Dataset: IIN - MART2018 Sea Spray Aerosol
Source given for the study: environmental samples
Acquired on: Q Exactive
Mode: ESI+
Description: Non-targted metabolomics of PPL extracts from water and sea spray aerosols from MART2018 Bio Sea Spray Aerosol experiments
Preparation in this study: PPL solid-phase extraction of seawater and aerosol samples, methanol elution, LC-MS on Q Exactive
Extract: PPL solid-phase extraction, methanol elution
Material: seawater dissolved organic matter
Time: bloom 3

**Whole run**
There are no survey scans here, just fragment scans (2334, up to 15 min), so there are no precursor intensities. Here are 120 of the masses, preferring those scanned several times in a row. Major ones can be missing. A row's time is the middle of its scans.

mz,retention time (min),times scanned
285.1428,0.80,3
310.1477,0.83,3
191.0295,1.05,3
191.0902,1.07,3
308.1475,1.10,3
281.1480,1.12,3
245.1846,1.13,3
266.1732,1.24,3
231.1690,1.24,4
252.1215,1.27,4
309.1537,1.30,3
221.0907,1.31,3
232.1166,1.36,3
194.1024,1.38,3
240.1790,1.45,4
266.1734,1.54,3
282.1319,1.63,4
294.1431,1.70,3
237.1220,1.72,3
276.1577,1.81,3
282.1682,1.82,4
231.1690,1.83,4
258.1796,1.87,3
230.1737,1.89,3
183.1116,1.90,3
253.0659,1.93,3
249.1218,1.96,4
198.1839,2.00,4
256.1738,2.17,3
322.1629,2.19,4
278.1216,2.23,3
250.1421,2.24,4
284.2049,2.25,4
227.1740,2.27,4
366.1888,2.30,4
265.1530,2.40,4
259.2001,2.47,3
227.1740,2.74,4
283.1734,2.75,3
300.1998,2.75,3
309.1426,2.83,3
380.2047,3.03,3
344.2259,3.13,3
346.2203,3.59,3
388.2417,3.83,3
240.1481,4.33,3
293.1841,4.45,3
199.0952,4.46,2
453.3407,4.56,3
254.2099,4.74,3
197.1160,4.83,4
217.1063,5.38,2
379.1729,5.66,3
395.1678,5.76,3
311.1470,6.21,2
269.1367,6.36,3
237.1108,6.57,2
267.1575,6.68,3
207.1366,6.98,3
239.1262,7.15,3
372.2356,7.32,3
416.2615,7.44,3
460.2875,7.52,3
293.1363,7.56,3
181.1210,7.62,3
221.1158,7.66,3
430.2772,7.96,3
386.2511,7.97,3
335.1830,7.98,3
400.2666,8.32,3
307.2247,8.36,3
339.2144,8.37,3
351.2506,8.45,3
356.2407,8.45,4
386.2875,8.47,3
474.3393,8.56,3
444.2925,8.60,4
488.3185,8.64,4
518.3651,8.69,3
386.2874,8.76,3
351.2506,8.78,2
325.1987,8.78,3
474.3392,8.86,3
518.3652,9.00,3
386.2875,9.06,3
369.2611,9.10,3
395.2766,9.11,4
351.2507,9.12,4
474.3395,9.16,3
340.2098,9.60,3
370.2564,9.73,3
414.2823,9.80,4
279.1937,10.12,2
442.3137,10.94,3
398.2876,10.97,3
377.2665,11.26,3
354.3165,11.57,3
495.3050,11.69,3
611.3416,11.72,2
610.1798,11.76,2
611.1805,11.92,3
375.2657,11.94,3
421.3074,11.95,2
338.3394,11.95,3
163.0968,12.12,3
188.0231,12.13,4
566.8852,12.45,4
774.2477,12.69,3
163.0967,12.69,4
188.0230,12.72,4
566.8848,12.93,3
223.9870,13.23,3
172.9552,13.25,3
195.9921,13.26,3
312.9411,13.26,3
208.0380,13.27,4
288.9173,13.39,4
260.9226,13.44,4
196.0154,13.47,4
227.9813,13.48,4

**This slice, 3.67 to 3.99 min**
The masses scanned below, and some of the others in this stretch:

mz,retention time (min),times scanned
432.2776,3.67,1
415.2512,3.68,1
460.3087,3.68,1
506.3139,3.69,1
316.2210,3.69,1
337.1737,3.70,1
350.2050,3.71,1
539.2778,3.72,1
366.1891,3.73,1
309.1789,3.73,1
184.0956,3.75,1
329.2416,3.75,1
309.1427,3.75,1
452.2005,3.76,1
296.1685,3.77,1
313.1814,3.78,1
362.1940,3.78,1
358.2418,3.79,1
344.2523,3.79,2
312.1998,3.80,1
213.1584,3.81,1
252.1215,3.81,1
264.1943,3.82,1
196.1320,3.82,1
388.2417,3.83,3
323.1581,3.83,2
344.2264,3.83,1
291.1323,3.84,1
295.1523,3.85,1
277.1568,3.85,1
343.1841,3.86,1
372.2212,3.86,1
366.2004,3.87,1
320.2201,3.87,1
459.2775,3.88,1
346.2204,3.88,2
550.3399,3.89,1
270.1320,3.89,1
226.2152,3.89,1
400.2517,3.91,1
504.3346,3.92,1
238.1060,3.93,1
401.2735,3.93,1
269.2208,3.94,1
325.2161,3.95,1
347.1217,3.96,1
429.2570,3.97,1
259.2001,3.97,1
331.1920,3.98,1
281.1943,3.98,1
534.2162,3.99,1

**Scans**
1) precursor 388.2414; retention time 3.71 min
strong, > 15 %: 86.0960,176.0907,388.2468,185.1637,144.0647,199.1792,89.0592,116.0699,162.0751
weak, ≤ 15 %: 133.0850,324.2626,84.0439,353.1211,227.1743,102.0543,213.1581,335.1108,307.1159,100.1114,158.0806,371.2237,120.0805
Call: Mass differences fit C8H13NO5 to 185.1637. Small ions: 162.0751 C6H12NO4+, 158.0806 C7H12NO3+, 144.0647 C6H10NO3+, 133.0850 C6H13O3+, 120.0805 C8H10N+, 116.0699 C5H10NO2+, 102.0543 C4H8NO2+, 100.1114 C6H14N+, 89.0592 C4H9O2+, 86.0960 C5H12N+, 84.0439 C4H6NO+. Tentative formulas, best first: C18H34N3O6+, score 0.41.

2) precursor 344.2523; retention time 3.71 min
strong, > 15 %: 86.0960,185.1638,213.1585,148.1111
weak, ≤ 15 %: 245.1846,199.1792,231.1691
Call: Tentatively Val-Leu-Ile, CCC(C)C(NC(=O)C(CC(C)C)NC(=O)C(N)C(C)C)C(=O)O or a related isomer (C17H33N3O4, [M+H]+). Confidence 0.51.
Fragment ions: 86.0960: C5H12N+ | 148.1111: C10H14N+ | 185.1638: C10H21N2O+ | 199.1792: C11H23N2O+ | 213.1585: C11H21N2O2+ | 231.1691: C11H23N2O3+ | 245.1846: C12H25N2O3+ (loss of C5H9NO)

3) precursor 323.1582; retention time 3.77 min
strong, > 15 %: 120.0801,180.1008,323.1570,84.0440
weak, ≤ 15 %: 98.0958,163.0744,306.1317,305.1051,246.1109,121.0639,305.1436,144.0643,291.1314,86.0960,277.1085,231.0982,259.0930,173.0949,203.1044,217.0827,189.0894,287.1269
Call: Likely formula C16H22N2O5 ([M+H]+, ion C16H23N2O5+). Confidence 0.95.
Fragment ions: 84.0440: C4H6NO+ | 86.0960: C5H12N+ | 98.0958: C6H12N+ | 120.0801: C8H10N+ | 121.0639: C8H9O+ | 144.0643: C6H10NO3+ | 163.0744: C10H11O2+ | 173.0949: C12H13O+ | 180.1008: C10H14NO2+ | 189.0894: C12H13O2+ | 246.1109: C14H16NO3+ (loss of C2H7NO2) | 291.1314: C15H19N2O4+ (loss of CH4O) | 306.1317: C16H20NO5+ (loss of NH3) | 323.1570: C16H23N2O5+ (precursor)
Structure candidates for C16H22N2O5 [M+H]+, most likely first: COC(=O)C(N)CCC(=O)NC(Cc1ccccc1)C(=O)OC (in silico) 19% | none of these 81%

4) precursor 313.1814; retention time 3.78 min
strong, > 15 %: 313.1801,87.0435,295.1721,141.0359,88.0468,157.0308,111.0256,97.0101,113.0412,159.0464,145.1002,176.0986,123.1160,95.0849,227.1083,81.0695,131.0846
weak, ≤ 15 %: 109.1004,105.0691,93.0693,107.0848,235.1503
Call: Mass differences fit H2O to 295.1721. Small ions: 123.1160 C9H15+, 109.1004 C8H13+, 107.0848 C8H11+, 105.0691 C8H9+, 95.0849 C7H11+, 93.0693 C7H9+, 87.0435 C4H7O2+, 81.0695 C6H9+.

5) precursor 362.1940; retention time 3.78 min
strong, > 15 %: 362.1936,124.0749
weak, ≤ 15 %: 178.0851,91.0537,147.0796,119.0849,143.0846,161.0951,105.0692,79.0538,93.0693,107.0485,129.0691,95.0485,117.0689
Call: Tentative composition C20H28NO5+. Confidence 0.65.
Fragment ions: 79.0538: C6H7+ | 91.0537: C7H7+ | 93.0693: C7H9+ | 95.0485: C6H7O+ | 105.0692: C8H9+ | 107.0485: C7H7O+ | 117.0689: C9H9+ | 119.0849: C9H11+ | 124.0749: C7H10NO+ | 129.0691: C10H9+ | 143.0846: C11H11+ | 147.0796: C10H11O+ | 161.0951: C11H13O+ | 178.0851: C10H12NO2+ | 362.1936: C20H28NO5+ (precursor)

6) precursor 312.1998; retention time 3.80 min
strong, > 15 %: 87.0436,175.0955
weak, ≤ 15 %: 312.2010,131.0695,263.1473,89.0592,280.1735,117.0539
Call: Likely formula C13H26O7 ([M+NH4]+, ion C13H30NO7+). Confidence 0.98.
Fragment ions: 87.0436: C4H7O2+ | 89.0592: C4H9O2+ | 117.0539: C5H9O3+ | 131.0695: C6H11O3+ | 263.1473: C12H23O6+ | 280.1735: C12H26NO6+ (loss of CH4O) | 312.2010: C13H30NO7+ (precursor)
Structure candidates for C13H26O7 [M+NH4]+, most likely first: COCCOCCOCCOCCOCCOC(C)=O 18% | 2-methoxy-1,4,7,10,13,16-hexaoxacyclooctadecane, COC1COCCOCCOCCOCCOCCO1 7% | COCCOCCOCCOCCOCCOCC=O 3% | none of these 72%

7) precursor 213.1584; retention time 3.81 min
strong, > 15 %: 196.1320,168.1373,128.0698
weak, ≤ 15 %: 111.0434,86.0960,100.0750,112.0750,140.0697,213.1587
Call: Composition C11H21N2O2+; not identified further. Confidence 1.00.
Fragment ions: 86.0960: C5H12N+ | 100.0750: C5H10NO+ | 111.0434: C6H7O2+ | 112.0750: C6H10NO+ | 128.0698: C6H10NO2+ (loss of C5H11N) | 140.0697: C7H10NO2+ (loss of C4H11N) | 168.1373: C10H18NO+ (loss of CH3NO) | 196.1320: C11H18NO2+ (loss of NH3) | 213.1587: C11H21N2O2+ (precursor)

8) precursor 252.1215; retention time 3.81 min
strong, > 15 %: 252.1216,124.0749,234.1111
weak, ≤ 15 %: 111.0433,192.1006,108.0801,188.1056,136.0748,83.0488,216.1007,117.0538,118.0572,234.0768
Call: Composition C13H18NO4+; not identified further. Confidence 1.00.
Fragment ions: 83.0488: C5H7O+ | 108.0801: C7H10N+ | 111.0433: C6H7O2+ | 117.0538: C5H9O3+ | 124.0749: C7H10NO+ | 136.0748: C8H10NO+ | 188.1056: C12H14NO+ (loss of CH2O2 + H2O) | 192.1006: C11H14NO2+ (loss of C2H4O2) | 216.1007: C13H14NO2+ (loss of 2 H2O) | 234.1111: C13H16NO3+ (loss of H2O) | 252.1216: C13H18NO4+ (precursor)

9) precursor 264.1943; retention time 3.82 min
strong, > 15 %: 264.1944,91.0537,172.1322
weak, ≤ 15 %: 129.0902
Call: Likely formula C16H26NO2 ([M]+, ion C16H26NO2+). Confidence 0.92.
Fragment ions: 91.0537: C7H7+ | 129.0902: C7H13O2+ | 172.1322: C9H18NO2+ (loss of C7H8) | 264.1944: C16H26NO2+ (precursor)
Structure candidates, most likely first: COC(=O)CCCCC[N+](C)(C)Cc1ccccc1 as [M]+ (in silico) 21% | methyl 6-[benzyl(ethyl)amino]hexanoate, CCN(CCCCCC(=O)OC)Cc1ccccc1 as [M+H]+ 9% | none of these 70%

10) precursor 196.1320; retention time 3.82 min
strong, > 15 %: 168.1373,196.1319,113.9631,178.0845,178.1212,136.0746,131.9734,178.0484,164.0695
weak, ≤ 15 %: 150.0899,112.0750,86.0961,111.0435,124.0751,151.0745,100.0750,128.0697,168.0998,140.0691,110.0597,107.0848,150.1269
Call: Composition C11H18NO2+; not identified further. Confidence 0.98.
Fragment ions: 86.0961: C5H12N+ | 100.0750: C5H10NO+ (loss of C6H8O) | 107.0848: C8H11+ (loss of C3H7NO2) | 110.0597: C6H8NO+ (loss of C5H10O) | 111.0435: C6H7O2+ (loss of C5H11N) | 112.0750: C6H10NO+ (loss of C5H8O) | 124.0751: C7H10NO+ (loss of C4H8O) | 128.0697: C6H10NO2+ (loss of C5H8) | 136.0746: C8H10NO+ (loss of C3H8O) | 140.0691: C7H10NO2+ (loss of C4H8) | 150.0899: C9H12NO+ (loss of C2H6O) | 150.1269: C10H16N+ (loss of CH2O2) | 151.0745: C9H11O2+ (loss of C2H7N) | 168.1373: C10H18NO+ (loss of CO) | 178.1212: C11H16NO+ (loss of H2O) | 196.1319: C11H18NO2+ (precursor)

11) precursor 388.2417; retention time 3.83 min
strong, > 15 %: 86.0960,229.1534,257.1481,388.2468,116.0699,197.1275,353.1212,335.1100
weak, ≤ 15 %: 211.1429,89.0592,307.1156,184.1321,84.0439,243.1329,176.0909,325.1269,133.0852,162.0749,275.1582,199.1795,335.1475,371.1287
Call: Likely formula C18H33N3O6 ([M+H]+, ion C18H34N3O6+). Confidence 0.93.
Fragment ions: 84.0439: C4H6NO+ | 86.0960: C5H12N+ | 89.0592: C4H9O2+ | 116.0699: C5H10NO2+ | 133.0852: C6H13O3+ | 162.0749: C6H12NO4+ | 176.0909: C7H14NO4+ | 184.1321: C10H18NO2+ | 197.1275: C10H17N2O2+ | 199.1795: C11H23N2O+ | 211.1429: C11H19N2O2+ | 229.1534: C11H21N2O3+ | 243.1329: C11H19N2O4+ | 257.1481: C12H21N2O4+ | 275.1582: C12H23N2O5+

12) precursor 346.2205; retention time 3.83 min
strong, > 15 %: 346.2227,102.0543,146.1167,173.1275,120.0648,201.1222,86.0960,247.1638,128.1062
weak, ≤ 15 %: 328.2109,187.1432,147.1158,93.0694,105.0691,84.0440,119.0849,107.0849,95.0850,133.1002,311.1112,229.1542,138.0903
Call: Mass differences fit H2O to 328.2109. Small ions: 173.1275 C8H17N2O2+, 147.1158 C11H15+, 146.1167 C7H16NO2+, 138.0903 C8H12NO+, 133.1002 C10H13+, 128.1062 C7H14NO+, 120.0648 C4H10NO3+, 119.0849 C9H11+, 107.0849 C8H11+, 105.0691 C8H9+, 102.0543 C4H8NO2+, 95.0850 C7H11+, 93.0694 C7H9+, 86.0960 C5H12N+, 84.0440 C4H6NO+.

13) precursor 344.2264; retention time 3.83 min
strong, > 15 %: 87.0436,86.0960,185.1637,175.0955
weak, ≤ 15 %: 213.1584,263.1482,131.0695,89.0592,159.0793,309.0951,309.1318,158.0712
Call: Tentative composition C14H34NO8+. This scan alone may not settle the call. Confidence 0.51.
Fragment ions: 87.0436: C4H7O2+ | 89.0592: C4H9O2+ | 131.0695: C6H11O3+ | 159.0793: C11H11O+ | 175.0955: C8H15O4+ | 263.1482: C12H23O6+

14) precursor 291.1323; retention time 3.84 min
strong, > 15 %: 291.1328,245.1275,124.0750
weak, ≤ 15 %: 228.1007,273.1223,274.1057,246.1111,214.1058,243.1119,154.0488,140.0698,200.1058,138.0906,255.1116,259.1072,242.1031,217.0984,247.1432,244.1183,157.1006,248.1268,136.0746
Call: Composition C15H19N2O4+; not identified further. Confidence 1.00.
Fragment ions: 124.0750: C7H10NO+ | 136.0746: C8H10NO+ | 138.0906: C8H12NO+ | 140.0698: C7H10NO2+ | 154.0488: C7H8NO3+ | 157.1006: C12H13+ | 200.1058: C13H14NO+ (loss of C2H5NO3) | 214.1058: C10H16NO4+ (loss of C5H3N) | 228.1007: C14H14NO2+ (loss of CH5NO2) | 243.1119: C14H15N2O2+ (loss of CH4O2) | 245.1275: C14H17N2O2+ (loss of CH2O2) | 246.1111: C14H16NO3+ (loss of CH3NO) | 247.1432: C14H19N2O2+ (loss of CO2) | 248.1268: C14H18NO3+ (loss of HNCO) | 255.1116: C15H15N2O2+ (loss of 2 H2O) | 273.1223: C15H17N2O3+ (loss of H2O) | 274.1057: C15H16NO4+ (loss of NH3) | 291.1328: C15H19N2O4+ (precursor)

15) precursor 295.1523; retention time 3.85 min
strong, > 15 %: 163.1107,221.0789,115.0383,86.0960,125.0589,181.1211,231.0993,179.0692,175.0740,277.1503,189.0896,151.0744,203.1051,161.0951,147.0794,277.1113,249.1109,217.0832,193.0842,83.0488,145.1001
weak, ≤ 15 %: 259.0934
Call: Mass differences fit C2H6O to 249.1109, C5H8O4 to 163.1107. Small ions: 163.1107 C11H15O+, 151.0744 C9H11O2+, 145.1001 C11H13+, 125.0589 C7H9O2+, 115.0383 C5H7O3+, 86.0960 C5H12N+, 83.0488 C5H7O+.

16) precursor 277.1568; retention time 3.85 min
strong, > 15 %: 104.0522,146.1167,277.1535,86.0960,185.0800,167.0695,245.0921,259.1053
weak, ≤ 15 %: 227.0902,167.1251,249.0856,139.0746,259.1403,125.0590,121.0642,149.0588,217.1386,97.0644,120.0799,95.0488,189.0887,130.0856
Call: Small ions: 146.1167 C7H16NO2+, 130.0856 C6H12NO2+, 121.0642 C8H9O+, 97.0644 C6H9O+, 95.0488 C6H7O+, 86.0960 C5H12N+.

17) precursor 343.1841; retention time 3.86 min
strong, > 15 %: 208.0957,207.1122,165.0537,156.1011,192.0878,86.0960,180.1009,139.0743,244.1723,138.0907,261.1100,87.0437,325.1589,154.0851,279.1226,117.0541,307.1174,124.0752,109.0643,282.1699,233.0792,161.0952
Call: Tentative composition C16H27N2O6+. Confidence 0.75.
Fragment ions: 86.0960: C5H12N+ | 87.0437: C4H7O2+ | 109.0643: C7H9O+ | 117.0541: C5H9O3+ | 124.0752: C7H10NO+ | 138.0907: C8H12NO+ | 139.0743: C8H11O2+ | 154.0851: C8H12NO2+ | 156.1011: C8H14NO2+ | 161.0952: C11H13O+ | 165.0537: C9H9O3+ | 180.1009: C10H14NO2+ | 192.0878: C10H12N2O2+• | 207.1122: C11H15N2O2+ | 208.0957: C11H14NO3+ | 233.0792: C13H13O4+ | 261.1100: C15H17O4+

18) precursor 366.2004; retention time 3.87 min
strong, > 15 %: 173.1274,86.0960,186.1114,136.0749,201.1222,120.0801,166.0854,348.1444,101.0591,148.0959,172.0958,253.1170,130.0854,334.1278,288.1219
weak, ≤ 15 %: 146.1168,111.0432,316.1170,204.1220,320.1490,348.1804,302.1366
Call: Tentative composition C18H28N3O5+. Confidence 0.59.
Fragment ions: 86.0960: C5H12N+ | 101.0591: C5H9O2+ | 111.0432: C6H7O2+ | 120.0801: C8H10N+ | 130.0854: C6H12NO2+ | 136.0749: C8H10NO+ | 146.1168: C7H16NO2+ | 148.0959: C6H14NO3+ | 166.0854: C9H12NO2+ | 172.0958: C8H14NO3+ | 173.1274: C8H17N2O2+ | 186.1114: C9H16NO3+ | 201.1222: C9H17N2O3+ | 204.1220: C9H18NO4+ | 253.1170: C12H17N2O4+ | 288.1219: C16H18NO4+ | 302.1366: C17H20NO4+
Structure candidates for C18H27N3O5 [M+H]+, most likely first: Ser-Ile-Phe, CCC(C)C(NC(=O)C(N)CO)C(=O)NC(Cc1ccccc1)C(=O)O 14% | Ser-Leu-Phe, CC(C)CC(NC(=O)C(N)CO)C(=O)NC(Cc1ccccc1)C(=O)O 11% | Ile-Ser-Phe, CCC(C)C(N)C(=O)NC(CO)C(=O)NC(Cc1ccccc1)C(=O)O 9% | Leu-Ser-Phe, CC(C)CC(N)C(=O)NC(CO)C(=O)NC(Cc1ccccc1)C(=O)O 8% | CC(C)CC(NC(=O)C(O)CN)C(=O)NC(Cc1ccccc1)C(=O)O 3% | none of these 55%

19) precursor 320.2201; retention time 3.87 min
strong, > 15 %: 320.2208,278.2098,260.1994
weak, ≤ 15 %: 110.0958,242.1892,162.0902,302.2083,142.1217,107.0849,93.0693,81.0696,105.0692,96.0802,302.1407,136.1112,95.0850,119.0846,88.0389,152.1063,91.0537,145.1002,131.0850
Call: Composition C19H30NO3+; not identified further. Confidence 1.00.
Fragment ions: 81.0696: C6H9+ | 88.0389: C3H6NO2+ | 91.0537: C7H7+ | 93.0693: C7H9+ | 95.0850: C7H11+ | 96.0802: C6H10N+ | 105.0692: C8H9+ | 107.0849: C8H11+ | 110.0958: C7H12N+ | 119.0846: C9H11+ | 131.0850: C10H11+ | 136.1112: C9H14N+ | 142.1217: C8H16NO+ | 145.1002: C11H13+ | 152.1063: C9H14NO+ | 162.0902: C10H12NO+ | 242.1892: C17H24N+ (loss of C2H6O3) | 260.1994: C17H26NO+ (loss of C2H4O2) | 278.2098: C17H28NO2+ (loss of C2H2O) | 320.2208: C19H30NO3+ (precursor)

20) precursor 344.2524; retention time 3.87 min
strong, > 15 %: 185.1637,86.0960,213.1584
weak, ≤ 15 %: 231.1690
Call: Tentatively Val-Leu-Ile, CCC(C)C(NC(=O)C(CC(C)C)NC(=O)C(N)C(C)C)C(=O)O or a related isomer (C17H33N3O4, [M+H]+). Confidence 0.51.
Fragment ions: 86.0960: C5H12N+ | 185.1637: C10H21N2O+ | 213.1584: C11H21N2O2+ | 231.1690: C11H23N2O3+

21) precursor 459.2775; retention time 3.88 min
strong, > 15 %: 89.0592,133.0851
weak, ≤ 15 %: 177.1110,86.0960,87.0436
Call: [M+H]+ of C20H42O11: decaethylene glycol, OCCOCCOCCOCCOCCOCCOCCOCCOCCOCCO. Confidence 0.91.
Fragment ions: 87.0436: C4H7O2+ | 89.0592: C4H9O2+ from *CCOCCO | 133.0851: C6H13O3+ from *CCOCCOCCO | 177.1110: C8H17O4+ from *CCOCCOCCOCCO
Structure candidates for C20H42O11 [M+H]+, most likely first: decaethylene glycol, OCCOCCOCCOCCOCCOCCOCCOCCOCCOCCO 91% | none of these 9%

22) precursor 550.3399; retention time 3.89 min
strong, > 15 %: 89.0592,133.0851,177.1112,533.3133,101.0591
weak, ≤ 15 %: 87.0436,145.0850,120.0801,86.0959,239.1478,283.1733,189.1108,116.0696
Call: Tentative composition C23H52NO13+. Confidence 0.68.
Fragment ions: 87.0436: C4H7O2+ | 89.0592: C4H9O2+ | 101.0591: C5H9O2+ | 133.0851: C6H13O3+ | 145.0850: C7H13O3+ | 177.1112: C8H17O4+ | 189.1108: C9H17O4+ | 239.1478: C10H23O6+ | 283.1733: C12H27O7+ | 533.3133: C23H49O13+ (loss of NH3)

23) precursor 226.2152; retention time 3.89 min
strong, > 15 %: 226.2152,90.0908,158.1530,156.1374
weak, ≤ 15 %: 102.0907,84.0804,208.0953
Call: Composition C14H28NO+; not identified further. Confidence 0.99.
Fragment ions: 84.0804: C5H10N+ | 90.0908: C4H12NO+ | 102.0907: C5H12NO+ | 156.1374: C9H18NO+ (loss of C5H10) | 158.1530: C9H20NO+ (loss of C5H8) | 226.2152: C14H28NO+ (precursor)

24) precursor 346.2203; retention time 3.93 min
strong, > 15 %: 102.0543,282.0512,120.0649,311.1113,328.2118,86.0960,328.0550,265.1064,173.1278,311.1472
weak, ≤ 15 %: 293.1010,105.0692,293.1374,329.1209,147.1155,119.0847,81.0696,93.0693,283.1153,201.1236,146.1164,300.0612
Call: Small ions: 173.1278 C8H17N2O2+, 147.1155 C11H15+, 146.1164 C7H16NO2+, 120.0649 C4H10NO3+, 119.0847 C9H11+, 105.0692 C8H9+, 102.0543 C4H8NO2+, 93.0693 C7H9+, 86.0960 C5H12N+, 81.0696 C6H9+.

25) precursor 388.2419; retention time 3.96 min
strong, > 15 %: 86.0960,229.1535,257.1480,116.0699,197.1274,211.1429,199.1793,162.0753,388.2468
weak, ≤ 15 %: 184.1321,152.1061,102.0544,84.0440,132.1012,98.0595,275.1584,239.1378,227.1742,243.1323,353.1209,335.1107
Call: Likely formula C18H33N3O6 ([M+H]+, ion C18H34N3O6+). Confidence 0.97.
Fragment ions: 84.0440: C4H6NO+ | 86.0960: C5H12N+ | 98.0595: C5H8NO+ | 102.0544: C4H8NO2+ | 116.0699: C5H10NO2+ | 132.1012: C6H14NO2+ | 152.1061: C9H14NO+ | 162.0753: C6H12NO4+ | 184.1321: C10H18NO2+ | 197.1274: C10H17N2O2+ | 199.1793: C11H23N2O+ | 211.1429: C11H19N2O2+ | 227.1742: C12H23N2O2+ | 229.1535: C11H21N2O3+ | 239.1378: C12H19N2O3+ | 243.1323: C11H19N2O4+ | 257.1480: C12H21N2O4+ | 275.1584: C12H23N2O5+

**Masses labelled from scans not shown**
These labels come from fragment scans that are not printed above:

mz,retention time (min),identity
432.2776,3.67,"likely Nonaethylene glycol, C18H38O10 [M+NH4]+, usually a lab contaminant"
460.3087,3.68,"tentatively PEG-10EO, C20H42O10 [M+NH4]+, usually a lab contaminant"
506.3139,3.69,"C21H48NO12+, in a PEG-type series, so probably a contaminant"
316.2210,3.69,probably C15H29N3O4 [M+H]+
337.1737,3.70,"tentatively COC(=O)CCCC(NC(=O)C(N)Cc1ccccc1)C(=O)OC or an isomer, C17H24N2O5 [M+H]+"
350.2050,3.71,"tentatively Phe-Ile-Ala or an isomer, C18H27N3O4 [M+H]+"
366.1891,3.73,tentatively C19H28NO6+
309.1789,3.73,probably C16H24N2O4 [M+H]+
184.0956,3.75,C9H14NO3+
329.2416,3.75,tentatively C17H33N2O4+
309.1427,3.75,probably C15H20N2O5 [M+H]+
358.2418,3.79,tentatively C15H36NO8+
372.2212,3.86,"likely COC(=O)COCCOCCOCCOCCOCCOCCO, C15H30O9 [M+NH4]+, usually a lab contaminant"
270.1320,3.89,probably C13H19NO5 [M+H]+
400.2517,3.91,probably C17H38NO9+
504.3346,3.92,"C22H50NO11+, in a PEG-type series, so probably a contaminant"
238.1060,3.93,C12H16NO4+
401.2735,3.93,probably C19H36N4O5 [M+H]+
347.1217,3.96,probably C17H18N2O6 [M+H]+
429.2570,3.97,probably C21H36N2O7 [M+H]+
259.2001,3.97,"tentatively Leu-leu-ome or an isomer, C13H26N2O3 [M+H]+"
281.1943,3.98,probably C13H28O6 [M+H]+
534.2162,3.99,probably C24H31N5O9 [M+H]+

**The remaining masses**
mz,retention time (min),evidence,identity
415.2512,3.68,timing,"probably [M+H]+ of the molecule that gives 432.2776 (likely Nonaethylene glycol), usually a lab contaminant"
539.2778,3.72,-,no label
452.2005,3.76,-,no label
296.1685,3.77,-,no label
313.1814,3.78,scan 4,no label
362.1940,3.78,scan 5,tentatively C20H28NO5+
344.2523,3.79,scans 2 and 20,"tentatively Val-Leu-Ile or an isomer, C17H33N3O4 [M+H]+"
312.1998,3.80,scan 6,probably C13H26O7 [M+NH4]+
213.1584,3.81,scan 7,C11H21N2O2+
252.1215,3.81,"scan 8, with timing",probably [M+H-H2O]+ of the molecule that gives 270.1320 (C13H19NO5)
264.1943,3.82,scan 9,probably C16H26NO2 [M]+
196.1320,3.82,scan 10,C11H18NO2+
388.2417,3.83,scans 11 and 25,probably C18H33N3O6 [M+H]+
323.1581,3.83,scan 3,probably C16H22N2O5 [M+H]+
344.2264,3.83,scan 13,tentatively C14H34NO8+
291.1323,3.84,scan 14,C15H19N2O4+
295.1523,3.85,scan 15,no label
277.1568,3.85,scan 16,no label
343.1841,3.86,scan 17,tentatively C16H27N2O6+
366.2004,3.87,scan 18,tentatively C18H28N3O5+
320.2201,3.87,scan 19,C19H30NO3+
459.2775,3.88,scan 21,"decaethylene glycol, C20H42O11 [M+H]+, usually a lab contaminant"
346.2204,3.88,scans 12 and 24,no label
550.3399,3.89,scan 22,"tentatively C23H52NO13+, in a PEG-type series, so probably a contaminant"
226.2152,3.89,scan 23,C14H28NO+
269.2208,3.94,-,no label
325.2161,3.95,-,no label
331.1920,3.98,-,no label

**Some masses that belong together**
- At 3.67 min, 2 masses probably come from one molecule, likely Nonaethylene glycol (C18H38O10), usually a lab contaminant: 432.2776 [M+NH4]+ and 415.2512 [M+H]+.
- At 3.89 min, 2 masses probably come from one molecule, C13H19NO5: 270.1320 [M+H]+ and 252.1215 [M+H-H2O]+.